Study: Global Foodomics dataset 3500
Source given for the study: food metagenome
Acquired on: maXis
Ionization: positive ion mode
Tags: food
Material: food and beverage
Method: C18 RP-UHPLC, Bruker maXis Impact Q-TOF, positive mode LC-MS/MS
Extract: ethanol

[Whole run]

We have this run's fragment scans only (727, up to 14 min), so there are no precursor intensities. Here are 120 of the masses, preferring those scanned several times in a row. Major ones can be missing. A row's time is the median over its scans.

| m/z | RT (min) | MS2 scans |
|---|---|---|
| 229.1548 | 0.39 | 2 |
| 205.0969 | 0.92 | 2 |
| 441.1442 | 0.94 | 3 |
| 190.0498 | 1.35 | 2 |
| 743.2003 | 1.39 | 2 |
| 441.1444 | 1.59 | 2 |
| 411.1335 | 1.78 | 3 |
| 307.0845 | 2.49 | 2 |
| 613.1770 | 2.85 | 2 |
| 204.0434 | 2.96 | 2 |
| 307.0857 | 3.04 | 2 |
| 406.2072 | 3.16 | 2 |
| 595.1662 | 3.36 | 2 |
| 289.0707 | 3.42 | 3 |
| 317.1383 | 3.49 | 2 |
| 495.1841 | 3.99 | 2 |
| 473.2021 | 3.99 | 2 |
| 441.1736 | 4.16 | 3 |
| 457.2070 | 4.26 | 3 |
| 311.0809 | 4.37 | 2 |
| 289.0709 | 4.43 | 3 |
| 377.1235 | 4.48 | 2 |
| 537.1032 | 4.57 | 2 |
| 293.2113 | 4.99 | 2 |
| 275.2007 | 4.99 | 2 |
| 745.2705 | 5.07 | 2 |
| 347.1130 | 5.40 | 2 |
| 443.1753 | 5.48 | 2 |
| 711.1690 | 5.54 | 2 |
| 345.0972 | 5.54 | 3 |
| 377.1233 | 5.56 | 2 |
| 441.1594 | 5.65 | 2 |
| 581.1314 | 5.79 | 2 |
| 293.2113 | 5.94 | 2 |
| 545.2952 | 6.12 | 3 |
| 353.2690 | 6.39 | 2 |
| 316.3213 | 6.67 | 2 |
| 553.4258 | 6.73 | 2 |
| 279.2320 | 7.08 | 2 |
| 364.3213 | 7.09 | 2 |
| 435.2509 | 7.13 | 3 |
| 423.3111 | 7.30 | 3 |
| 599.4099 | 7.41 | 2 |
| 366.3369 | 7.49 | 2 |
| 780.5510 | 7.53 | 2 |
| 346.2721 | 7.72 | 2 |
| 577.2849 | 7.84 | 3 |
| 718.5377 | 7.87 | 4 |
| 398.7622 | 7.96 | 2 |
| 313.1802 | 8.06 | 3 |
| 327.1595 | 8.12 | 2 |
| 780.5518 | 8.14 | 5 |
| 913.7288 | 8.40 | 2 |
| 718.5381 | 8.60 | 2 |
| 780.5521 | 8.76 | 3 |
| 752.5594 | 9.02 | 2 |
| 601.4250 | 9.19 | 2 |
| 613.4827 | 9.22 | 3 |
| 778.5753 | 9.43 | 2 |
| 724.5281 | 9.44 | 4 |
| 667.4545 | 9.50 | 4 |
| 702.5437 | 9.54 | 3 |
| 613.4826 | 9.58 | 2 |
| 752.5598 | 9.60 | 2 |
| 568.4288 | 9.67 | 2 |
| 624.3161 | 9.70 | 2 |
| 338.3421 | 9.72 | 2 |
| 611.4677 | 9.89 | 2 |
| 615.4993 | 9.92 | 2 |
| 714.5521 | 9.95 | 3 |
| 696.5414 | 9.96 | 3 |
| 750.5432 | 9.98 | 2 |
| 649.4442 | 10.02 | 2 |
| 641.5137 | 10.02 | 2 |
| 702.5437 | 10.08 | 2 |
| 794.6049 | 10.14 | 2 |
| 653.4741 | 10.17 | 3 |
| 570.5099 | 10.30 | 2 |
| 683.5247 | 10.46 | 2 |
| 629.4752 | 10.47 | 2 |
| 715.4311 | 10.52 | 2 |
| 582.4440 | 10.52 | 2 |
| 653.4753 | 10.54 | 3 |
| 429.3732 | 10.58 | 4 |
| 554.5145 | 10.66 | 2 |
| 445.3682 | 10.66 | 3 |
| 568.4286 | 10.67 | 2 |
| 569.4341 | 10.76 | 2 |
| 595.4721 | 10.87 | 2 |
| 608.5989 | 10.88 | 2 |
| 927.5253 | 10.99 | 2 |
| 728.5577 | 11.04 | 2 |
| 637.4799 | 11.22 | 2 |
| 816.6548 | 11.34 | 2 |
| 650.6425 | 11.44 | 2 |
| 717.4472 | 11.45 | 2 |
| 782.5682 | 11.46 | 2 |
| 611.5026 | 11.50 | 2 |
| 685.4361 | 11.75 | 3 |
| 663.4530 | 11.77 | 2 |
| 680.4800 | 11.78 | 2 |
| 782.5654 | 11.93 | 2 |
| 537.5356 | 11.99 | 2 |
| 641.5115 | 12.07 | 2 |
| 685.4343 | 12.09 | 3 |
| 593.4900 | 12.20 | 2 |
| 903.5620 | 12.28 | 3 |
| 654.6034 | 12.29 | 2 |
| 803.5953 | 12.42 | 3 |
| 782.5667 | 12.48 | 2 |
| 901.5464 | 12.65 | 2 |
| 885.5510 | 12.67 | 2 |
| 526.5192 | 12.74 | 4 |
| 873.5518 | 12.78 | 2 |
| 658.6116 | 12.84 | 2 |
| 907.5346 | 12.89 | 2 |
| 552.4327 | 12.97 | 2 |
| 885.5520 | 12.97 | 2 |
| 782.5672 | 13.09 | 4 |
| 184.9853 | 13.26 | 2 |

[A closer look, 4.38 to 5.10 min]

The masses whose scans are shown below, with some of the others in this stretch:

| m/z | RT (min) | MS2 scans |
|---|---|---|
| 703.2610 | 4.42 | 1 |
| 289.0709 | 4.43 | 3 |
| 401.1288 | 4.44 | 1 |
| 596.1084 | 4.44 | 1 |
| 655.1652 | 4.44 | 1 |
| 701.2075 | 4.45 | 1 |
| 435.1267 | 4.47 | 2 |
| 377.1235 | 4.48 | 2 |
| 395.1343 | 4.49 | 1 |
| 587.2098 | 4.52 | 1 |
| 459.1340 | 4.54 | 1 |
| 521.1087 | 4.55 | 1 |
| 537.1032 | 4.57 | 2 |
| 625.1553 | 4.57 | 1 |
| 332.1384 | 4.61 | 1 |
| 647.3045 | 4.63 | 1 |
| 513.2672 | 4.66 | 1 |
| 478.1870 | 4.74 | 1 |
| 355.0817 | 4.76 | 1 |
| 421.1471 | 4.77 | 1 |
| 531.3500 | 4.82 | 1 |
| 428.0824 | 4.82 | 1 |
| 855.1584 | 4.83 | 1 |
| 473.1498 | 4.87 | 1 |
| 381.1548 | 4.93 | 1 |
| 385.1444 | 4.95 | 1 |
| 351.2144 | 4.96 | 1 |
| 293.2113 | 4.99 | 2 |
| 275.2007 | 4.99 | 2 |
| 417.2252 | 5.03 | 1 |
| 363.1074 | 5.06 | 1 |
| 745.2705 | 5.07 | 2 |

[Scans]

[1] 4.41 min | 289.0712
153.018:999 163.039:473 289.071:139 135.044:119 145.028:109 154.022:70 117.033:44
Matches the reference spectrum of Eriodictyol. Formula C15H12O6, ion [M+H]+, structure O=C1CC(c2ccc(O)c(O)c2)Oc2cc(O)cc(O)c21. Could also be O=C1c2cc(O)cc(O)c2OCC1c1ccc(O)c(O)c1.
Peak formulas, by exact mass: 289.071 C15H13O6+ (precursor); 163.039 C9H7O3+; 153.018 C7H5O4+; 145.028 C9H5O2+; 135.044 C8H7O2+; 117.033 C8H5O+

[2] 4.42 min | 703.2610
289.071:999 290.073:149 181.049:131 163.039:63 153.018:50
Candidate ion formulas, none certain: C36H39N4O11+, score 0.22. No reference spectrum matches.

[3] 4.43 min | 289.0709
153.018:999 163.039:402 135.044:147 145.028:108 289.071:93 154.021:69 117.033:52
C15H12O6, seen as [M+H]+. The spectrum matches Eriodictyol, O=C1CC(c2ccc(O)c(O)c2)Oc2cc(O)cc(O)c21 (MSI level 2). The spectrum does not separate it from O=C1c2cc(O)cc(O)c2OCC1c1ccc(O)c(O)c1.
Peak formulas, by exact mass: 289.071 C15H13O6+ (precursor); 163.039 C9H7O3+; 153.018 C7H5O4+; 145.028 C9H5O2+; 135.044 C8H7O2+; 117.033 C8H5O+

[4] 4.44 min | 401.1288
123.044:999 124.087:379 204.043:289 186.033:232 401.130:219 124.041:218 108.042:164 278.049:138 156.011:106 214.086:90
By mass alone: 124.087 C6H10N3+, 123.044 C7H7O2+. No confident formula. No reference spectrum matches.

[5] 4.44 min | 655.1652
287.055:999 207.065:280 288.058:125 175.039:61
Composition C32H31O15+; not identified further. Likely class: Flavonoids.
Peak formulas, by exact mass: 287.055 C15H11O6+; 207.065 C11H11O4+; 175.039 C10H7O3+

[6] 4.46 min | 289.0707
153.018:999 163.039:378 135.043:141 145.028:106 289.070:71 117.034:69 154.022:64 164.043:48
[M+H]+, C15H12O6, O=C1CC(c2ccc(O)c(O)c2)Oc2cc(O)cc(O)c21, Eriodictyol [level 2] Ambiguous: O=C1c2cc(O)cc(O)c2OCC1c1ccc(O)c(O)c1 fits too.
Peak formulas, by exact mass: 289.070 C15H13O6+ (precursor); 163.039 C9H7O3+; 153.018 C7H5O4+; 145.028 C9H5O2+; 135.043 C8H7O2+; 117.034 C8H5O+

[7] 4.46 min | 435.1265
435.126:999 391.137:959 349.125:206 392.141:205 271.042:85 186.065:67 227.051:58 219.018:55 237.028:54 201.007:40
C19H24NaO10+; most likely C19H24O10 as [M+Na]+. No structure assigned.
Peak formulas, by exact mass: 435.126 C19H24NaO10+ (precursor); 391.137 C18H24NaO8+ (loss of CO2); 349.125 C16H22NaO7+ (loss of C3H2O3); 271.042 C9H12NaO8+
Structure candidates for C19H24O10 [M+Na]+, most likely first: C=CCc1ccc(OC2OC(COC(=O)CC(=O)O)C(O)C(O)C2O)c(OC)c1 34%; none of these 66%

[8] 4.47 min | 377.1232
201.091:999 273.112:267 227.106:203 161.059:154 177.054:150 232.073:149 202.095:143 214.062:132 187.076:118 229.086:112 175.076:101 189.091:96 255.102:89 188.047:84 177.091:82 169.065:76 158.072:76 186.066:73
C19H21O8+; most likely C19H20O8 as [M+H]+. No structure assigned.
Peak formulas, by exact mass: 273.112 C16H17O4+; 255.102 C16H15O3+; 232.073 C13H12O4+•; 229.086 C14H13O3+; 227.106 C15H15O2+; 214.062 C13H10O3+•; 201.091 C13H13O2+; 189.091 C12H13O2+; 187.076 C12H11O2+; 177.091 C11H13O2+; 177.054 C10H9O3+; 175.076 C11H11O2+; 169.065 C12H9O+; 161.059 C10H9O2+

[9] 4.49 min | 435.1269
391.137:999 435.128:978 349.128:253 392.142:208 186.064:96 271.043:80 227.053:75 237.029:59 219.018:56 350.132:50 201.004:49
C19H24NaO10+; most likely C19H24O10 as [M+Na]+. No structure assigned.
Peak formulas, by exact mass: 435.128 C19H24NaO10+ (precursor); 391.137 C18H24NaO8+ (loss of CO2); 349.128 C18H21O7+ (loss of CH3NaO3); 271.043 C9H12NaO8+; 227.053 C8H12NaO6+
Structure candidates for C19H24O10 [M+Na]+, most likely first: C=CCc1ccc(OC2OC(COC(=O)CC(=O)O)C(O)C(O)C2O)c(OC)c1 34%; none of these 66%

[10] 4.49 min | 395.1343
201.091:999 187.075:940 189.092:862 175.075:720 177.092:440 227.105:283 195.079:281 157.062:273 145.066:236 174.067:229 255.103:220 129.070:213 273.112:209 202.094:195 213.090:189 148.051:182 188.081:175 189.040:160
C19H23O9+; most likely C19H22O9 as [M+H]+. No structure assigned.
Peak formulas, by exact mass: 273.112 C16H17O4+; 201.091 C13H13O2+; 189.092 C12H13O2+; 189.040 C7H9O6+; 187.075 C12H11O2+; 175.075 C11H11O2+; 174.067 C11H10O2+•; 148.051 C9H8O2+•; 145.066 C10H9O+; 129.070 C10H9+

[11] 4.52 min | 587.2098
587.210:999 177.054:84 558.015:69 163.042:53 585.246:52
Tentative composition C28H36NaO12+.

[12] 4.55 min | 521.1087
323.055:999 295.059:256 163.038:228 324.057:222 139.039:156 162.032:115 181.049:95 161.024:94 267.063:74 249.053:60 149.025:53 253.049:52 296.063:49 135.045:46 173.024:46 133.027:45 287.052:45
C27H21O11+; most likely C27H20O11 as [M+H]+. No structure assigned.
Peak formulas, by exact mass: 323.055 C18H11O6+; 295.059 C17H11O5+; 253.049 C15H9O4+; 181.049 C9H9O4+; 163.038 C9H7O3+; 139.039 C7H7O3+

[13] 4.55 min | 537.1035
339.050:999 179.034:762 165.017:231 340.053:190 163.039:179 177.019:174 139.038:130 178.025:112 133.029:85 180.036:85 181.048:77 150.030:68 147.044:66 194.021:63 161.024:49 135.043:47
C27H21O12+; most likely C27H20O12 as [M+H]+. No structure assigned.
Peak formulas, by exact mass: 339.050 C18H11O7+; 179.034 C9H7O4+; 177.019 C9H5O4+; 165.017 C8H5O4+; 163.039 C9H7O3+; 161.024 C9H5O3+; 147.044 C9H7O2+; 135.043 C8H7O2+; 133.029 C8H5O2+
Structure candidates for C27H20O12 [M+H]+, most likely first: Sagecoumarin, O=C(C=Cc1ccc(Oc2cc3cc(O)c(O)cc3oc2=O)c(O)c1)OC(Cc1ccc(O)c(O)c1)C(=O)O 24%; none of these 76%

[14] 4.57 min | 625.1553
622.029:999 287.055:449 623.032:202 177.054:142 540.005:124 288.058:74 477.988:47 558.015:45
Composition C31H29O14+; not identified further. This scan alone may not settle the call. Much of the strong signal is not assigned to this ion.

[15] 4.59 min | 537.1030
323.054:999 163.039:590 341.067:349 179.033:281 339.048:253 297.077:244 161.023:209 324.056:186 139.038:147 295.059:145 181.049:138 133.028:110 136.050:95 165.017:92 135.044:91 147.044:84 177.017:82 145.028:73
C27H21O12+; most likely C27H20O12 as [M+H]+. No structure assigned.
Peak formulas, by exact mass: 323.054 C18H11O6+; 295.059 C17H11O5+; 181.049 C9H9O4+; 179.033 C9H7O4+; 165.017 C8H5O4+; 163.039 C9H7O3+; 161.023 C9H5O3+; 147.044 C9H7O2+; 145.028 C9H5O2+; 139.038 C7H7O3+; 135.044 C8H7O2+; 133.028 C8H5O2+
Structure candidates for C27H20O12 [M+H]+, most likely first: Sagecoumarin, O=C(C=Cc1ccc(Oc2cc3cc(O)c(O)cc3oc2=O)c(O)c1)OC(Cc1ccc(O)c(O)c1)C(=O)O 23%; none of these 77%

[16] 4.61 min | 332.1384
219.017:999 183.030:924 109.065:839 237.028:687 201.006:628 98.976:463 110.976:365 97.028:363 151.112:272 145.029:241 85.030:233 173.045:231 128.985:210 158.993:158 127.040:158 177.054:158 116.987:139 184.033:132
By mass alone: 151.112 C10H15O+, 109.065 C7H9O+. No confident formula. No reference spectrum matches.

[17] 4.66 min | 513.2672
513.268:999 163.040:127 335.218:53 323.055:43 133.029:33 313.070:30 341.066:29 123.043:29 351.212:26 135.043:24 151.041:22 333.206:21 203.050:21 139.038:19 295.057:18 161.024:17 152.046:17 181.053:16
Tentative composition C24H42NaO10+. This scan alone may not settle the call.

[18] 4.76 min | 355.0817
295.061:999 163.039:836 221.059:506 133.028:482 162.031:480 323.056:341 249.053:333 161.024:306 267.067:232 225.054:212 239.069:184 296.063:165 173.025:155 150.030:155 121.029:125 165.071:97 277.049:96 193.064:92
C19H15O7+; most likely C19H14O7 as [M+H]+. No structure assigned.
Peak formulas, by exact mass: 295.061 C17H11O5+ (loss of C2H4O2); 277.049 C17H9O4+ (loss of C2H6O3); 225.054 C14H9O3+; 221.059 C15H9O2+; 193.064 C14H9O+; 163.039 C9H7O3+; 162.031 C9H6O3+•; 161.024 C9H5O3+; 150.030 C8H6O3+•; 133.028 C8H5O2+; 121.029 C7H5O2+

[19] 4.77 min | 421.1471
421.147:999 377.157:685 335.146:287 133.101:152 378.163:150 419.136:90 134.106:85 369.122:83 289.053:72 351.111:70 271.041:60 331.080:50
C19H26NaO9+; most likely C19H26O9 as [M+Na]+. No structure assigned.
Peak formulas, by exact mass: 421.147 C19H26NaO9+ (precursor); 377.157 C18H26NaO7+ (loss of CO2); 335.146 C16H24NaO6+ (loss of C3H2O3); 289.053 C9H14NaO9+; 133.101 C10H13+

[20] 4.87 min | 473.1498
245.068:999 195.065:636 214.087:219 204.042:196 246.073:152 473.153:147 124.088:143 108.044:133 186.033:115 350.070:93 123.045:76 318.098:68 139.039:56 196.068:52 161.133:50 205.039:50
By mass alone: 139.039 C7H7O3+, 108.044 C6H6NO+. No confident formula. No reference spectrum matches.

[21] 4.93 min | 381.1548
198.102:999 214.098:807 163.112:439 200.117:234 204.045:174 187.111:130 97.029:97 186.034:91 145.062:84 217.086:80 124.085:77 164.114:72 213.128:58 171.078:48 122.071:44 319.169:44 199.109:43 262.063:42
By mass alone: 163.112 C11H15O+, 97.029 C5H5O2+. No confident formula. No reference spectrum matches.

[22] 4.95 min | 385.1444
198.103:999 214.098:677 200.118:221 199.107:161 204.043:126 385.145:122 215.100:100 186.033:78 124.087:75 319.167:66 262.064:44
C18H21N6O2S+; most likely C18H20N6O2S as [M+H]+. No structure assigned. Likely class: Benzene and substituted derivatives.
Peak formulas, by exact mass: 385.145 C18H21N6O2S+ (precursor); 319.167 C18H19N6+ (loss of H2O2S); 262.064 C12H12N3O2S+; 214.098 C12H12N3O+; 200.118 C12H14N3+; 124.087 C6H10N3+
Structure candidates for C18H20N6O2S [M+H]+, most likely first: Cc1cc(C)nc(Nc2ccc(S(=O)(=O)Nc3nc(C)cc(C)n3)cc2)n1 (in silico) 23%; none of these 77%

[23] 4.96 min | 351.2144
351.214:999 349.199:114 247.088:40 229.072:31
Tentative composition C18H32NaO5+.

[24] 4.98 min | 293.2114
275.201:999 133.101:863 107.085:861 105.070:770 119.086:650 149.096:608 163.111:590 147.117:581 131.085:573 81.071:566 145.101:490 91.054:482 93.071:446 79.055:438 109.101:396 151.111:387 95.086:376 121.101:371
C18H29O3+; most likely C18H28O3 as [M+H]+. No structure assigned.
Peak formulas, by exact mass: 275.201 C18H27O2+ (loss of H2O); 163.111 C11H15O+; 151.111 C10H15O+; 149.096 C10H13O+; 147.117 C11H15+; 145.101 C11H13+; 133.101 C10H13+; 131.085 C10H11+; 121.101 C9H13+; 119.086 C9H11+; 109.101 C8H13+; 107.085 C8H11+; 105.070 C8H9+; 95.086 C7H11+; 93.071 C7H9+; 91.054 C7H7+; 81.071 C6H9+
Structure candidates for C18H28O3 [M+H]+, most likely first: 10-OPDA, CCC=CCC1C=CC(=O)C1CCCCCCCC(=O)O 5%; 8-[3-oxo-2-[(E)-pent-2-enyl]cyclopenten-1-yl]octanoic acid, CCC=CCC1=C(CCCCCCCC(=O)O)CCC1=O 5%; none of these 90%

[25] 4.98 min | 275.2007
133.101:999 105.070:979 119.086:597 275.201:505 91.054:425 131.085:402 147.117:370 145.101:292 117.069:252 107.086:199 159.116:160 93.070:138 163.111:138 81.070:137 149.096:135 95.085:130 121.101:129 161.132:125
Comes out with scan 24, and together they fit one molecule, C18H28O3, as [M+H]+ there and [M+H-H2O]+ here. The ion is then C18H27O2+.
Peak formulas, by exact mass: 275.201 C18H27O2+ (precursor); 161.132 C12H17+; 159.116 C12H15+; 149.096 C10H13O+; 147.117 C11H15+; 145.101 C11H13+; 133.101 C10H13+; 131.085 C10H11+; 121.101 C9H13+; 119.086 C9H11+; 117.069 C9H9+; 107.086 C8H11+; 105.070 C8H9+; 95.085 C7H11+; 93.070 C7H9+; 91.054 C7H7+; 81.070 C6H9+

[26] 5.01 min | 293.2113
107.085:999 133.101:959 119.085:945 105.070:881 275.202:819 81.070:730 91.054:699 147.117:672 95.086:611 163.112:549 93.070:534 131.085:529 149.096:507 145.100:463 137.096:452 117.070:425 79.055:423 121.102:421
C18H29O3+; most likely C18H28O3 as [M+H]+. No structure assigned.
Peak formulas, by exact mass: 163.112 C11H15O+; 149.096 C10H13O+; 147.117 C11H15+; 145.100 C11H13+; 137.096 C9H13O+; 133.101 C10H13+; 131.085 C10H11+; 121.102 C9H13+; 119.085 C9H11+; 117.070 C9H9+; 107.085 C8H11+; 105.070 C8H9+; 95.086 C7H11+; 93.070 C7H9+; 91.054 C7H7+; 81.070 C6H9+; 79.055 C6H7+

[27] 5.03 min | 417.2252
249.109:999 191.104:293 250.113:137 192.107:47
Tentative composition C22H34NaO6+.
Peak formulas, by exact mass: 249.109 C12H18NaO4+; 191.104 C10H16NaO2+

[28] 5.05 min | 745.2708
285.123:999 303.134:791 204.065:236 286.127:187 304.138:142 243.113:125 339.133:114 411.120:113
C38H41N4O12+; most likely C38H40N4O12 as [M+H]+. No structure assigned.
Peak formulas, by exact mass: 411.120 C24H17N3O4+•; 339.133 C19H19N2O4+; 303.134 C16H19N2O4+; 285.123 C16H17N2O3+; 243.113 C14H15N2O2+; 204.065 C11H10NO3+
Structure candidates for C38H40N4O12 [M+H]+, most likely first: COC(=O)C1C(=O)c2c([nH]c(Cc3[nH]c(C=O)c(C)c3CCOC(=O)CC(=O)O)c2C)C1c1[nH]c(C=C2NC(=O)C(C3CO3)=C2C)c(C)c1CCC(=O)O (in silico) 19%; none of these 81%

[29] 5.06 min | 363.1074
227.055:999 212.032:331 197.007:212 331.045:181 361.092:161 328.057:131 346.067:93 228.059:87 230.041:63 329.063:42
C18H19O8+; most likely C18H18O8 as [M+H]+. No structure assigned.
Peak formulas, by exact mass: 227.055 C10H11O6+; 212.032 C9H8O6+•; 197.007 C8H5O6+
Structure candidates for C18H18O8 [M+H]+, most likely first: COc1c(O)c2c(c(OC)c1OC)OC(c1ccc(O)c(O)c1)CC2=O 16%; COc1c(O)c2c(c(OC)c1OC)OC(c1c(O)cccc1O)CC2=O 13%; COc1c(O)c2c(c(OC)c1OC)OC(c1cc(O)ccc1O)CC2=O 7%; 3,3,5-trihydroxy-6,7,8-trimethoxy-2-phenyl-2H-chromen-4-one, COc1c(O)c2c(c(OC)c1OC)OC(c1ccccc1)C(O)(O)C2=O 5%; none of these 59%

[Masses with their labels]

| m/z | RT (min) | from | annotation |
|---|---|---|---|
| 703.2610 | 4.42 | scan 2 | no label |
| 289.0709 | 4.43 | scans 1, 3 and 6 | putatively Eriodictyol or an isomer, C15H12O6 [M+H]+ |
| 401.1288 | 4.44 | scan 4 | no label |
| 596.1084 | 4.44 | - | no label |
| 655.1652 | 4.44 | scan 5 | C32H31O15+ |
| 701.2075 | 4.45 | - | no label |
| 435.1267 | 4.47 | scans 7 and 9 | probably C19H24O10 [M+Na]+ |
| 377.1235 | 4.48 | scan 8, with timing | probably [M+H-H2O]+ of the molecule that gives 395.1343 (C19H22O9) |
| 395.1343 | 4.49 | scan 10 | probably C19H22O9 [M+H]+ |
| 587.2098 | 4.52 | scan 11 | tentatively C28H36NaO12+ |
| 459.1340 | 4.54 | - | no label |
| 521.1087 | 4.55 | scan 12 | probably C27H20O11 [M+H]+ |
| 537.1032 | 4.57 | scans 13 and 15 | probably C27H20O12 [M+H]+ |
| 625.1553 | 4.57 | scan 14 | probably C31H29O14+ (the spectrum may be mixed) |
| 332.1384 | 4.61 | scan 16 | no label |
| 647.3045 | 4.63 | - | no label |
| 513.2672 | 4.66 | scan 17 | tentatively C24H42NaO10+ |
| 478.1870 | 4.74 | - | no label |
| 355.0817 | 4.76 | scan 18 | probably C19H14O7 [M+H]+ |
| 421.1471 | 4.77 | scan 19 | probably C19H26O9 [M+Na]+ |
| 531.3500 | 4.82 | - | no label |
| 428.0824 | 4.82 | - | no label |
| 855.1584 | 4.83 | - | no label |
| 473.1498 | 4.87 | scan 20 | no label |
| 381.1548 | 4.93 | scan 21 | no label |
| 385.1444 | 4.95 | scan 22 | probably C18H20N6O2S [M+H]+ |
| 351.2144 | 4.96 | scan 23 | tentatively C18H32NaO5+ |
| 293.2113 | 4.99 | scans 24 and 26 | probably C18H28O3 [M+H]+ |
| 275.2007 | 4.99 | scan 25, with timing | probably [M+H-H2O]+ of the molecule that gives 293.2113 (C18H28O3) |
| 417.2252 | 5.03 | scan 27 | tentatively C22H34NaO6+ |
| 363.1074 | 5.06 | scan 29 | probably C18H18O8 [M+H]+ |
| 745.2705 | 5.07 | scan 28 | probably C38H40N4O12 [M+H]+ |

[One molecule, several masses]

- At 4.49 min, 2 masses probably come from one molecule, C19H22O9: 395.1343 [M+H]+ and 377.1235 [M+H-H2O]+.
- At 4.99 min, 2 masses probably come from one molecule, C18H28O3: 293.2113 [M+H]+ and 275.2007 [M+H-H2O]+.